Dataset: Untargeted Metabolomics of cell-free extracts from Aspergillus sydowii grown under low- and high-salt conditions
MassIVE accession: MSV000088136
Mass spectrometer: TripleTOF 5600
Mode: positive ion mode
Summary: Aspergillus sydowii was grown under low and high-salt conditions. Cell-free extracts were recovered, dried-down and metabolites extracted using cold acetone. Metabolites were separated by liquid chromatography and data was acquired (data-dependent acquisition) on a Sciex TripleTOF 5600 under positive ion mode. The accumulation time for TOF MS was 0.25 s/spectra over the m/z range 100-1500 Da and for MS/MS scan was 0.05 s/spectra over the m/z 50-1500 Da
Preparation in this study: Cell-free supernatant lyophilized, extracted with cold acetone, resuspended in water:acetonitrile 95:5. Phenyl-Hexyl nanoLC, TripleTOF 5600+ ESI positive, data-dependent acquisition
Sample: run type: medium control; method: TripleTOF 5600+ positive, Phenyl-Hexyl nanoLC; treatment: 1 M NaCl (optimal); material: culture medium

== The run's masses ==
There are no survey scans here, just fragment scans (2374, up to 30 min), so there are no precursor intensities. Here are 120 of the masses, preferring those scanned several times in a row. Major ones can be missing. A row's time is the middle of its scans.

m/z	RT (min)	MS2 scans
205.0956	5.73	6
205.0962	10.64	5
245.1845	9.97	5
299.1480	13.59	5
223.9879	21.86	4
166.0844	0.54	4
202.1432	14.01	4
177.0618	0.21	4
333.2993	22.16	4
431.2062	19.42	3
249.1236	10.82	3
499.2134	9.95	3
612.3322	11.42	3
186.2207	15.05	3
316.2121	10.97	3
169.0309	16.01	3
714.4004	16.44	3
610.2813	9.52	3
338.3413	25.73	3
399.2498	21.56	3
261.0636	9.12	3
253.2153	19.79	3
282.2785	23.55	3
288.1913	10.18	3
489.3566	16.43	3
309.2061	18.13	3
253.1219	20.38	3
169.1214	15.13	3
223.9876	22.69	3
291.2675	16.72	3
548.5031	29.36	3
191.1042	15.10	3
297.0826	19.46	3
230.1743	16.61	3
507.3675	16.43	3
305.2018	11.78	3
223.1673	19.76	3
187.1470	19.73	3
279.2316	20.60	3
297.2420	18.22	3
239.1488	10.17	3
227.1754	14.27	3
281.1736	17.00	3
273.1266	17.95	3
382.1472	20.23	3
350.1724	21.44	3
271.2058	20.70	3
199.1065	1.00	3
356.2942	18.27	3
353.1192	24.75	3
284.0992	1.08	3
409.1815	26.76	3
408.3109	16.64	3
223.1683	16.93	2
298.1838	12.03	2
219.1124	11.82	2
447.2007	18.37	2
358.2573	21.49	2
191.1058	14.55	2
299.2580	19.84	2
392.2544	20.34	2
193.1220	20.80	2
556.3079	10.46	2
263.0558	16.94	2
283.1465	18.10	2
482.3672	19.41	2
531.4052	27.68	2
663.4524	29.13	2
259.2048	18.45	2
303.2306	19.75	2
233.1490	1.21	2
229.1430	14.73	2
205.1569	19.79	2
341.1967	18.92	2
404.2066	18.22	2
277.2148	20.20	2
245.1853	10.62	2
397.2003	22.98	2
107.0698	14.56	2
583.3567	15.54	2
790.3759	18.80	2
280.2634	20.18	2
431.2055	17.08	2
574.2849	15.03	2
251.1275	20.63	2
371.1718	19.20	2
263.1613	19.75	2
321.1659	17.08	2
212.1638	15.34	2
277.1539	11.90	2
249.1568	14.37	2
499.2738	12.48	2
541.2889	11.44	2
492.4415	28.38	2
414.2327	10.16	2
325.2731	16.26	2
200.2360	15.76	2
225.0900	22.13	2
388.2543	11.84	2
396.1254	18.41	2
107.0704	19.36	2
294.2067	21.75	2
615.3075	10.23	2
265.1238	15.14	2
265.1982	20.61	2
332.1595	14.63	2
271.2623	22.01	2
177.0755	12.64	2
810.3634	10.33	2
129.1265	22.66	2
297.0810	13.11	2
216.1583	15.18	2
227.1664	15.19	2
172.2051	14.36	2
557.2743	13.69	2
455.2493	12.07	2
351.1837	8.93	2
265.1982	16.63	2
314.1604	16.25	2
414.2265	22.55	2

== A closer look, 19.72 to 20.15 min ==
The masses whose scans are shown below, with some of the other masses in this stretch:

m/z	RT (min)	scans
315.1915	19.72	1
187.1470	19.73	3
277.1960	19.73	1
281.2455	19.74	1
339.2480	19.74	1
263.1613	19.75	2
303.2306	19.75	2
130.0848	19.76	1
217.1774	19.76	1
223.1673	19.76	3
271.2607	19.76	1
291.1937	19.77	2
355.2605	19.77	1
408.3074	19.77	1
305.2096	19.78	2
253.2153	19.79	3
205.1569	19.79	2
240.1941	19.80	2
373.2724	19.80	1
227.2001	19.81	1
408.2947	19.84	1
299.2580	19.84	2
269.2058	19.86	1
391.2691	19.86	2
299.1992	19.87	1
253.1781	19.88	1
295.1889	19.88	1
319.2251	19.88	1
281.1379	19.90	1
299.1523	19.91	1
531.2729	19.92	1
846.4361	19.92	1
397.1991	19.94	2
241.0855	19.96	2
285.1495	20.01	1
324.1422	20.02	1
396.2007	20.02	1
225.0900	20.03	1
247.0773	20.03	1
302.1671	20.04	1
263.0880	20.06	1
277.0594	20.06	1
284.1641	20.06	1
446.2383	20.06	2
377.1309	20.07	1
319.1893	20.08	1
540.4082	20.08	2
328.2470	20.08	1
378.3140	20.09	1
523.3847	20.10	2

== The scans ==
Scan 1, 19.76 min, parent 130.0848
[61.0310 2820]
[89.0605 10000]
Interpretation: Ion formula probably C6H12NO2+.
Peaks:
89.0605 C4H9O2+ (loss of C2H3N)

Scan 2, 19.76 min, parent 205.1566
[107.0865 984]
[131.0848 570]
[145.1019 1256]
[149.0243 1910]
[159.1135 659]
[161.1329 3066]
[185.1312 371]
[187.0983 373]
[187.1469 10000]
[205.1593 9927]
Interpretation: Ion formula C14H21O+; adduct and structure open.
Peaks:
107.0865 C8H11+ (loss of C6H10O)
131.0848 C10H11+ (loss of C4H10O)
145.1019 C11H13+ (loss of C3H8O)
161.1329 C12H17+ (loss of C2H4O)
187.1469 C14H19+ (loss of H2O)
205.1593 precursor

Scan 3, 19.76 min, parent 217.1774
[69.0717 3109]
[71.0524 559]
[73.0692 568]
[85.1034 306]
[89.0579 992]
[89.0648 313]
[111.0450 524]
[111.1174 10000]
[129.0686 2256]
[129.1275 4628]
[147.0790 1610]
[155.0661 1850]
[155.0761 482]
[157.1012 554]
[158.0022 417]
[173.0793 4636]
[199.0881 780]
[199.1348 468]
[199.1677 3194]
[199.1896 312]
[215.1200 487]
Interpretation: C12H25O3+; most likely C12H24O3 as [M+H]+. No structure assigned.
Peaks:
69.0717 C5H9+ (loss of C7H16O3)
111.1174 C8H15+ (loss of C4H10O3)
129.1275 C8H17O+ (loss of C4H8O2)
199.1677 C12H23O2+ (loss of H2O)
Possible structures for C12H24O3 [M+H]+ (probability):
CC(C)C(=O)OCC(C)(C)C(O)C(C)C 0.20
3-hydroxy-2,4,4-trimethylpentyl 2-methylpropanoate, CC(C)C(=O)OCC(C)C(O)C(C)(C)C 0.03
Propanoic acid, 2-methyl-, 2-ethyl-3-hydroxyhexyl ester, CCCC(O)C(CC)COC(=O)C(C)C 0.03
other 0.74

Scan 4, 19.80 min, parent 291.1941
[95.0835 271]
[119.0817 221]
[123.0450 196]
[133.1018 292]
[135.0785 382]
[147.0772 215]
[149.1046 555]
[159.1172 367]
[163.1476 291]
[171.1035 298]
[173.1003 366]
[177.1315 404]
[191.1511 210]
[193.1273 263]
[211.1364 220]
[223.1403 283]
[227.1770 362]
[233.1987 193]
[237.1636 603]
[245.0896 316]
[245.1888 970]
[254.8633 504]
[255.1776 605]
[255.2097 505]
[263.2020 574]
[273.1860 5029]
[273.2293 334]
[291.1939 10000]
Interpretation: Ion formula C18H27O3+; adduct and structure open.
Peaks:
133.1018 C10H13+ (loss of C8H14O3)
159.1172 C12H15+ (loss of C6H12O3)
163.1476 C12H19+ (loss of C6H8O3)
171.1035 C9H15O3+ (loss of C9H12)
227.1770 C17H23+ (loss of CH2O2 + H2O)
237.1636 C18H21+ (loss of 3 H2O)
245.1888 C17H25O+ (loss of CH2O2)
263.2020 C17H27O2+ (loss of CO)
273.1860 C18H25O2+ (loss of H2O)
291.1939 precursor
Possible structures (probability):
oxabolone, CC12CCC3C4CCC(=O)C(O)=C4CCC3C1CCC2O as [M+H]+ 0.21
CC1(CCC(=O)O)C(=O)CCC2C1CCC1(C)C(O)CCC21 as [M+H-H2O]+ 0.03
other 0.76

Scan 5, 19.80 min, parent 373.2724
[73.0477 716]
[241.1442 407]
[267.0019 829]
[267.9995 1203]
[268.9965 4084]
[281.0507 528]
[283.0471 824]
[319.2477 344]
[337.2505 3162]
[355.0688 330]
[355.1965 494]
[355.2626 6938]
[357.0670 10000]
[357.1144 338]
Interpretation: Ion formula probably C24H37O3+. Much of the strong signal is not assigned to this ion.

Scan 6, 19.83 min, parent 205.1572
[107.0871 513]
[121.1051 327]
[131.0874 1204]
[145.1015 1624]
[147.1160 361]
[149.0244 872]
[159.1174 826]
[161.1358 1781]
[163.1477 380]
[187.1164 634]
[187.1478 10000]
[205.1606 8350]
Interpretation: Ion formula C14H21O+; adduct and structure open.
Peaks:
107.0871 C8H11+ (loss of C6H10O)
131.0874 C10H11+ (loss of C4H10O)
145.1015 C11H13+ (loss of C3H8O)
159.1174 C12H15+ (loss of C2H6O)
187.1478 C14H19+ (loss of H2O)
205.1606 precursor
Possible structures for C14H20O [M+H]+ (probability):
4-(8-tricyclo[5.2.1.02,6]decanylidene)butanal, O=CCCC=C1CC2CC1C1CCCC21 0.10
other 0.90

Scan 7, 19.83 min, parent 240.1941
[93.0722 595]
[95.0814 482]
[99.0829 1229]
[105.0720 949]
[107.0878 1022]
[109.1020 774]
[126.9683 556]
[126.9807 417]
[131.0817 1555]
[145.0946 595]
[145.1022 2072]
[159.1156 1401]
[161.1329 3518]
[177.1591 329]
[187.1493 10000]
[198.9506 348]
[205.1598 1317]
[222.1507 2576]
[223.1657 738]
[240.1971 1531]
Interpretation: Ion formula probably C14H26NO2+.
Peaks:
109.1020 C8H13+ (loss of C6H13NO2)
145.1022 C11H13+
159.1156 C12H15+
161.1329 C12H17+
187.1493 C14H19+ (loss of 2 H2O + NH3)
205.1598 C14H21O+ (loss of H2O + NH3)
240.1971 precursor

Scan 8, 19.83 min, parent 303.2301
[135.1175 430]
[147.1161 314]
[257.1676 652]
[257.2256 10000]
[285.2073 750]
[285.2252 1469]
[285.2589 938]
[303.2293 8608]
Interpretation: C20H31O2+; most likely C20H30O2 as [M+H]+. No structure assigned.
Peaks:
135.1175 C10H15+ (loss of C10H16O2)
257.2256 C19H29+ (loss of CH2O2)
303.2293 precursor

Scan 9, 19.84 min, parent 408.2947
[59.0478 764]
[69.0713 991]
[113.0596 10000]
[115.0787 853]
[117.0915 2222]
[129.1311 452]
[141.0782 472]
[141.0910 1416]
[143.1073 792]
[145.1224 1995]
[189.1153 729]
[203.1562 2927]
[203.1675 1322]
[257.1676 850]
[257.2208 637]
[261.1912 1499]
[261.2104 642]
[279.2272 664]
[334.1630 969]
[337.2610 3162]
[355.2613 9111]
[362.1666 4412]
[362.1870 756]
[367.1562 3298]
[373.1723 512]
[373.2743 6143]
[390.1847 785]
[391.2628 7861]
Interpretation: Small ions: 69.0713 C5H9+, 59.0478 C3H7O+.

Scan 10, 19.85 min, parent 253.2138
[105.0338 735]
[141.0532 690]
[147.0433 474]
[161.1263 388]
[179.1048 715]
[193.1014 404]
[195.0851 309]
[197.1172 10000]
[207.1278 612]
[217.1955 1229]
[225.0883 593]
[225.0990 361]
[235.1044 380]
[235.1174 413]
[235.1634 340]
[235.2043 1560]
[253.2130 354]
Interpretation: Ion formula probably C16H29O2+. A better scan would help confirm this.

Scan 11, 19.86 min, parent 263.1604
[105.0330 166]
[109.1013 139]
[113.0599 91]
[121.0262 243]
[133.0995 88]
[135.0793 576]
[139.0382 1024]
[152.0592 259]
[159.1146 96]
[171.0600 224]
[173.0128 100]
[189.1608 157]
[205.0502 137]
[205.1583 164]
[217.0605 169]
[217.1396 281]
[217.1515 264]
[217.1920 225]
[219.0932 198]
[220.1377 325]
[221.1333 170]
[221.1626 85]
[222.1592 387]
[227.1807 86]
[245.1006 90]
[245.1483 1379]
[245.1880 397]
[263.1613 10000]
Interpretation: Ion formula probably C16H23O3+. A better scan would help confirm this.

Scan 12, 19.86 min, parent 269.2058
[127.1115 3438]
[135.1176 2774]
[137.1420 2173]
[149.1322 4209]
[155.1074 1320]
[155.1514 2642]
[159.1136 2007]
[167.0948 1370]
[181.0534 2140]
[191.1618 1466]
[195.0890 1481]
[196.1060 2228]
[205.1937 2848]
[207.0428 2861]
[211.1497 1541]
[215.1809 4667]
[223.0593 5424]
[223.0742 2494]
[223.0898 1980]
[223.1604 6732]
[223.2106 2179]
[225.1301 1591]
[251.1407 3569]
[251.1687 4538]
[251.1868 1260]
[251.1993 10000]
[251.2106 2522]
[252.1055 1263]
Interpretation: Neutral losses: C6H6 to 191.1618. Small ions: 135.1176 C10H15+.

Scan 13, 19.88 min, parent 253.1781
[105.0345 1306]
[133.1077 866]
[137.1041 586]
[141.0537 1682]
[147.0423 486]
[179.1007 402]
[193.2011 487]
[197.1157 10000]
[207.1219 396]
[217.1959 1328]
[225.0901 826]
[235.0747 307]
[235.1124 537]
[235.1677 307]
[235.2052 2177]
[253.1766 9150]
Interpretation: Ranked ion formulas (unconfirmed): C15H25O3+ 0.71. The first would be C15H24O3 as [M+H]+. If C15H25O3+: assigned product ions: 197.1157 C11H17O3+, 141.0537 C7H9O3+, 105.0345 C7H5O+. Neutral losses: C4H8 to 197.1157.

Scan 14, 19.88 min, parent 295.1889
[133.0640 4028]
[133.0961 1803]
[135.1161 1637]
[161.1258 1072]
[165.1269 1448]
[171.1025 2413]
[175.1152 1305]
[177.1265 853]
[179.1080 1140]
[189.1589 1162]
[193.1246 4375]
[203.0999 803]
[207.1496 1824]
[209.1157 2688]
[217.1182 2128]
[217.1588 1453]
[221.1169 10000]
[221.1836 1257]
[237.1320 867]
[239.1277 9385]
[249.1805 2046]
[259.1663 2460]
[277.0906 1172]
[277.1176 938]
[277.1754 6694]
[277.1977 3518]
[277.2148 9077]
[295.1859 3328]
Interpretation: Ion formula probably C17H27O4+.
Peaks:
133.0640 C9H9O+ (loss of C8H18O3)
135.1161 C10H15+ (loss of C7H12O4)
165.1269 C11H17O+ (loss of C6H10O3)
171.1025 C9H15O3+ (loss of C8H12O)
177.1265 C12H17O+ (loss of C5H10O3)
179.1080 C11H15O2+ (loss of C6H12O2)
193.1246 C12H17O2+ (loss of C5H10O2)
209.1157 C12H17O3+ (loss of C5H10O)
217.1588 C15H21O+ (loss of C2H6O3)
221.1169 C13H17O3+ (loss of C4H10O)
239.1277 C13H19O4+ (loss of C4H8)

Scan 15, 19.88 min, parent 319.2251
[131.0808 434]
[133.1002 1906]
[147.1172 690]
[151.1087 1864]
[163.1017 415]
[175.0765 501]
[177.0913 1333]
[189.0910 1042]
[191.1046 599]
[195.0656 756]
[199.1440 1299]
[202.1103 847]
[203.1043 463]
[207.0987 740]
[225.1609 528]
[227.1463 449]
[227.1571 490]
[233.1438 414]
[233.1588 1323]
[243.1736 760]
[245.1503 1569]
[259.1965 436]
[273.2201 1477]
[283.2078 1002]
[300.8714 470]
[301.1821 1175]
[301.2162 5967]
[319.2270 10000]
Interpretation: C20H31O3+; most likely C20H30O3 as [M+H]+. No structure assigned.
Peaks:
133.1002 C10H13+ (loss of C10H18O3)
147.1172 C11H15+ (loss of C9H16O3)
175.0765 C11H11O2+ (loss of C9H20O)
177.0913 C11H13O2+ (loss of C9H18O)
189.0910 C12H13O2+ (loss of C8H18O)
191.1046 C12H15O2+ (loss of C8H16O)
243.1736 C17H23O+ (loss of C3H8O2)
273.2201 C19H29O+ (loss of CH2O2)
283.2078 C20H27O+ (loss of 2 H2O)
301.2162 C20H29O2+ (loss of H2O)
319.2270 precursor

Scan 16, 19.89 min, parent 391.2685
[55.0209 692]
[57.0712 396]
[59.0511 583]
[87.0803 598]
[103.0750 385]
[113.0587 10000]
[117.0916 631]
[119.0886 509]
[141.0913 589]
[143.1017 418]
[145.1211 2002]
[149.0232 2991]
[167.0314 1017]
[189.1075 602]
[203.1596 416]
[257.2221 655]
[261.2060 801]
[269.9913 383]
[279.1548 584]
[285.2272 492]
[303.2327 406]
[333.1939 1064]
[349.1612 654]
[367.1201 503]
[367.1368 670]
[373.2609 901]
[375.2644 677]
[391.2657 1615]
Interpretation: Ranked ion formulas (unconfirmed): C21H35N4O3+ 0.28. Small ions: 59.0511 C3H7O+.

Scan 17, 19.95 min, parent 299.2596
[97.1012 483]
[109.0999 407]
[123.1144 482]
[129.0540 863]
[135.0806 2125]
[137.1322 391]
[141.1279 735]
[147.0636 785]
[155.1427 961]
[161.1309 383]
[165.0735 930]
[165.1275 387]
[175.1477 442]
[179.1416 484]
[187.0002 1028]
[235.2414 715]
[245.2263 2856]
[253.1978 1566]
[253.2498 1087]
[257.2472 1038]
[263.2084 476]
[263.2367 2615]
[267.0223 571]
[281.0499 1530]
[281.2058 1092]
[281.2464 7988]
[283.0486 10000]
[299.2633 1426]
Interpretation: Ion formula probably C18H35O3+. A better scan would help confirm this.
Peaks:
97.1012 C7H13+
109.0999 C8H13+ (loss of C10H22O3)
129.0540 C6H9O3+ (loss of C12H26)
135.0806 C9H11O+
141.1279 C9H17O+ (loss of C9H18O2)
155.1427 C10H19O+ (loss of C8H16O2)
235.2414 C17H31+ (loss of CH2O2 + H2O)
245.2263 C18H29+ (loss of 3 H2O)
253.2498 C17H33O+ (loss of CH2O2)
257.2472 C16H33O2+ (loss of C2H2O)
263.2367 C18H31O+ (loss of 2 H2O)
281.2464 C18H33O2+ (loss of H2O)
Possible structures for C18H34O3 [M+H]+ (probability):
FA 18:1+1O, CCCCCCCCC1OC1CCCCCCCC(=O)O 0.18
10-Oxooctadecanoic acid, CCCCCCCCC(=O)CCCCCCCCC(=O)O 0.07
4-Oxooctadecanoic acid, CCCCCCCCCCCCCCC(=O)CCC(=O)O 0.04
other 0.71

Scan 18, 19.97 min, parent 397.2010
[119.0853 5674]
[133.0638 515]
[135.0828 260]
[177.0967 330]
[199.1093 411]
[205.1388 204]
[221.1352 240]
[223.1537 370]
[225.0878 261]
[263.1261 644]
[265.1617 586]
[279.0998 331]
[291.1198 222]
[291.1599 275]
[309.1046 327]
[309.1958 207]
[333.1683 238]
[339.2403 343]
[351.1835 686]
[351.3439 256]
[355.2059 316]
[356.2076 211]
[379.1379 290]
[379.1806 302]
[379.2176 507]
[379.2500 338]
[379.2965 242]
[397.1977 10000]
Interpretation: Ion formula probably C24H29O5+.
Peaks:
119.0853 C9H11+
133.0638 C9H9O+
221.1352 C17H17+ (loss of C7H12O5)
263.1261 C15H19O4+ (loss of C9H10O)
265.1617 C19H21O+ (loss of C5H8O4)
279.0998 C18H15O3+ (loss of C6H14O2)
291.1599 C17H23O4+ (loss of C7H6O)
333.1683 C19H25O5+ (loss of C5H4)
397.1977 precursor

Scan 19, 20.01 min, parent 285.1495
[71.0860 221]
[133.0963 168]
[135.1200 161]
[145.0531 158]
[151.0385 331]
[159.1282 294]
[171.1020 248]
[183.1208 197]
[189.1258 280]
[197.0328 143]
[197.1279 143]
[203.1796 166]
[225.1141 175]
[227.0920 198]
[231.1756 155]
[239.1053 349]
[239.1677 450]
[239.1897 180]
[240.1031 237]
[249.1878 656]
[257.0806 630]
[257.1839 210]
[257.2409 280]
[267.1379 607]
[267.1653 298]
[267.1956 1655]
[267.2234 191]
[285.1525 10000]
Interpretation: Neutral losses: H2O to 267.1379. Small ions: 71.0860 C5H11+.

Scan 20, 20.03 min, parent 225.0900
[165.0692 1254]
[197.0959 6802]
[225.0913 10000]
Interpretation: Ion formula C15H13O2+; adduct and structure open.
Peaks:
165.0692 C13H9+ (loss of C2H4O2)
197.0959 C14H13O+ (loss of CO)
225.0913 precursor
Possible structures for C15H14O3 [M+H-H2O]+ (probability):
methyl 2-hydroxy-2,2-diphenylacetate, COC(=O)C(O)(c1ccccc1)c1ccccc1 0.49
other 0.51

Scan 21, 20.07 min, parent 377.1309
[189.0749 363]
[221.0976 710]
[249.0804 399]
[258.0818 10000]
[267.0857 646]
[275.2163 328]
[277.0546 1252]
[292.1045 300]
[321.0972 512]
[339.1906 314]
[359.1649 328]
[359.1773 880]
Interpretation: Ranked ion formulas (unconfirmed): C19H19F2N2O4+ 0.28.

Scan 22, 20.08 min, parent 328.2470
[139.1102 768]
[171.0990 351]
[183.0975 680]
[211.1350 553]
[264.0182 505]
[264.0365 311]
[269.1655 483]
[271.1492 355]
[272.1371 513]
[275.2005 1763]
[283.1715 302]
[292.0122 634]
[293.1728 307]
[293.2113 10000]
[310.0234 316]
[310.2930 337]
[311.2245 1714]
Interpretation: C18H34NO4+; most likely C18H30O4 as [M+NH4]+. No structure assigned.
Peaks:
139.1102 C9H15O+ (loss of C9H19NO3)
211.1350 C12H19O3+ (loss of C6H15NO)
275.2005 C18H27O2+ (loss of 2 H2O + NH3)
293.2113 C18H29O3+ (loss of H2O + NH3)
311.2245 C18H31O4+ (loss of NH3)

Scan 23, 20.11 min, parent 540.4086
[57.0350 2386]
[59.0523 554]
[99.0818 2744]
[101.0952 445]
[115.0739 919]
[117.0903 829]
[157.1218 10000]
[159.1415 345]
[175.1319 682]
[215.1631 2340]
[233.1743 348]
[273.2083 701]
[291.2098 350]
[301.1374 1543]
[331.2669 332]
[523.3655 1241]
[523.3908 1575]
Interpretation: C27H58NO9+; most likely C27H54O9 as [M+NH4]+. No structure assigned.
Peaks:
57.0350 C3H5O+
99.0818 C6H11O+
101.0952 C6H13O+
115.0739 C6H11O2+
117.0903 C6H13O2+
157.1218 C9H17O2+
175.1319 C9H19O3+
215.1631 C12H23O3+
273.2083 C15H29O4+
Possible structures for C27H54O9 [M+NH4]+ (probability):
C=CCOCC(C)OCC(C)OCC(C)OCC(C)OCC(C)OCC(C)OCC(C)OCC(C)O (in silico) 0.14
C=CCOC(C)COC(C)COC(C)COC(C)COC(C)COC(C)COC(C)COC(C)CO (in silico) 0.09
other 0.77

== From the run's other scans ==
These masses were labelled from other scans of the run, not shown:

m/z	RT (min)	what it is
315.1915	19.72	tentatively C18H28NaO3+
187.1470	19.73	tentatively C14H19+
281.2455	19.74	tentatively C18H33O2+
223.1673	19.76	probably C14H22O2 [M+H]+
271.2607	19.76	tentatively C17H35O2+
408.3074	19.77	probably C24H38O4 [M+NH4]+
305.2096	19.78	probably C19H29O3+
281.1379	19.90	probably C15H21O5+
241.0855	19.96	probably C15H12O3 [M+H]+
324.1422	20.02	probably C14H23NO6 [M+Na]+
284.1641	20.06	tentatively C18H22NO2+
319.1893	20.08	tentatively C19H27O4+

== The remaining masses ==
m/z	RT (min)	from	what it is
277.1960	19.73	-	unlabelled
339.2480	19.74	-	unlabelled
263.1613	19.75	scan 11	tentatively C16H23O3+
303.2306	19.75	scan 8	probably C20H30O2 [M+H]+
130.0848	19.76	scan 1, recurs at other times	tentatively C6H12NO2+ (perhaps background, or a peak's tail)
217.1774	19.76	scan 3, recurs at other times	probably C12H24O3 [M+H]+ (perhaps background, or a peak's tail)
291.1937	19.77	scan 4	C18H27O3+
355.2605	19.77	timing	probably [M+H-2H2O]+ of the molecule that gives 408.3074 (C24H38O4)
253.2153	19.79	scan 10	tentatively C16H29O2+
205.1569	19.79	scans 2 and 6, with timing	probably [M+H-H2O]+ of the molecule that gives 223.1673 (C14H22O2)
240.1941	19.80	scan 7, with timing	probably [M+NH4]+ of the molecule that gives 223.1673 (C14H22O2)
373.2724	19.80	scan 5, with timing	probably [M+H-H2O]+ of the molecule that gives 408.3074 (C24H38O4)
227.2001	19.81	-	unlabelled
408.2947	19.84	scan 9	unlabelled
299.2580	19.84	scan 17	tentatively C18H35O3+
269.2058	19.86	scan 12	unlabelled
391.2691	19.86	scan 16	unlabelled
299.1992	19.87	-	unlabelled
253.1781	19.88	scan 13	unlabelled
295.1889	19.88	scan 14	tentatively C17H27O4+
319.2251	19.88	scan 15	probably C20H30O3 [M+H]+
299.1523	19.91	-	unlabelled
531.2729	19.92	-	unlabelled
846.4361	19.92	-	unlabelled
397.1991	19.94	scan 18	tentatively C24H29O5+
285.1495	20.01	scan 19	unlabelled
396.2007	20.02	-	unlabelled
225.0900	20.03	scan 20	C15H13O2+
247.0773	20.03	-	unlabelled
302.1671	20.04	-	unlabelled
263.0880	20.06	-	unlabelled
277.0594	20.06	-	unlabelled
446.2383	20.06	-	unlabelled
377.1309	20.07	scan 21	unlabelled
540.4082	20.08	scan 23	probably C27H54O9 [M+NH4]+
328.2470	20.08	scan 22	probably C18H30O4 [M+NH4]+
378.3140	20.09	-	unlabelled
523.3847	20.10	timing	probably [M+H]+ of the molecule that gives 540.4082 (C27H54O9)

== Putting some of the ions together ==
- At 19.76 min, 3 masses probably come from one molecule, C14H22O2: 223.1673 [M+H]+, 240.1941 [M+NH4]+ and 205.1569 [M+H-H2O]+.
- At 19.77 min, 3 masses probably come from one molecule, C24H38O4: 408.3074 [M+NH4]+, 373.2724 [M+H-H2O]+ and 355.2605 [M+H-2H2O]+.
- At 20.08 min, 2 masses probably come from one molecule, C27H54O9: 540.4082 [M+NH4]+ and 523.3847 [M+H]+.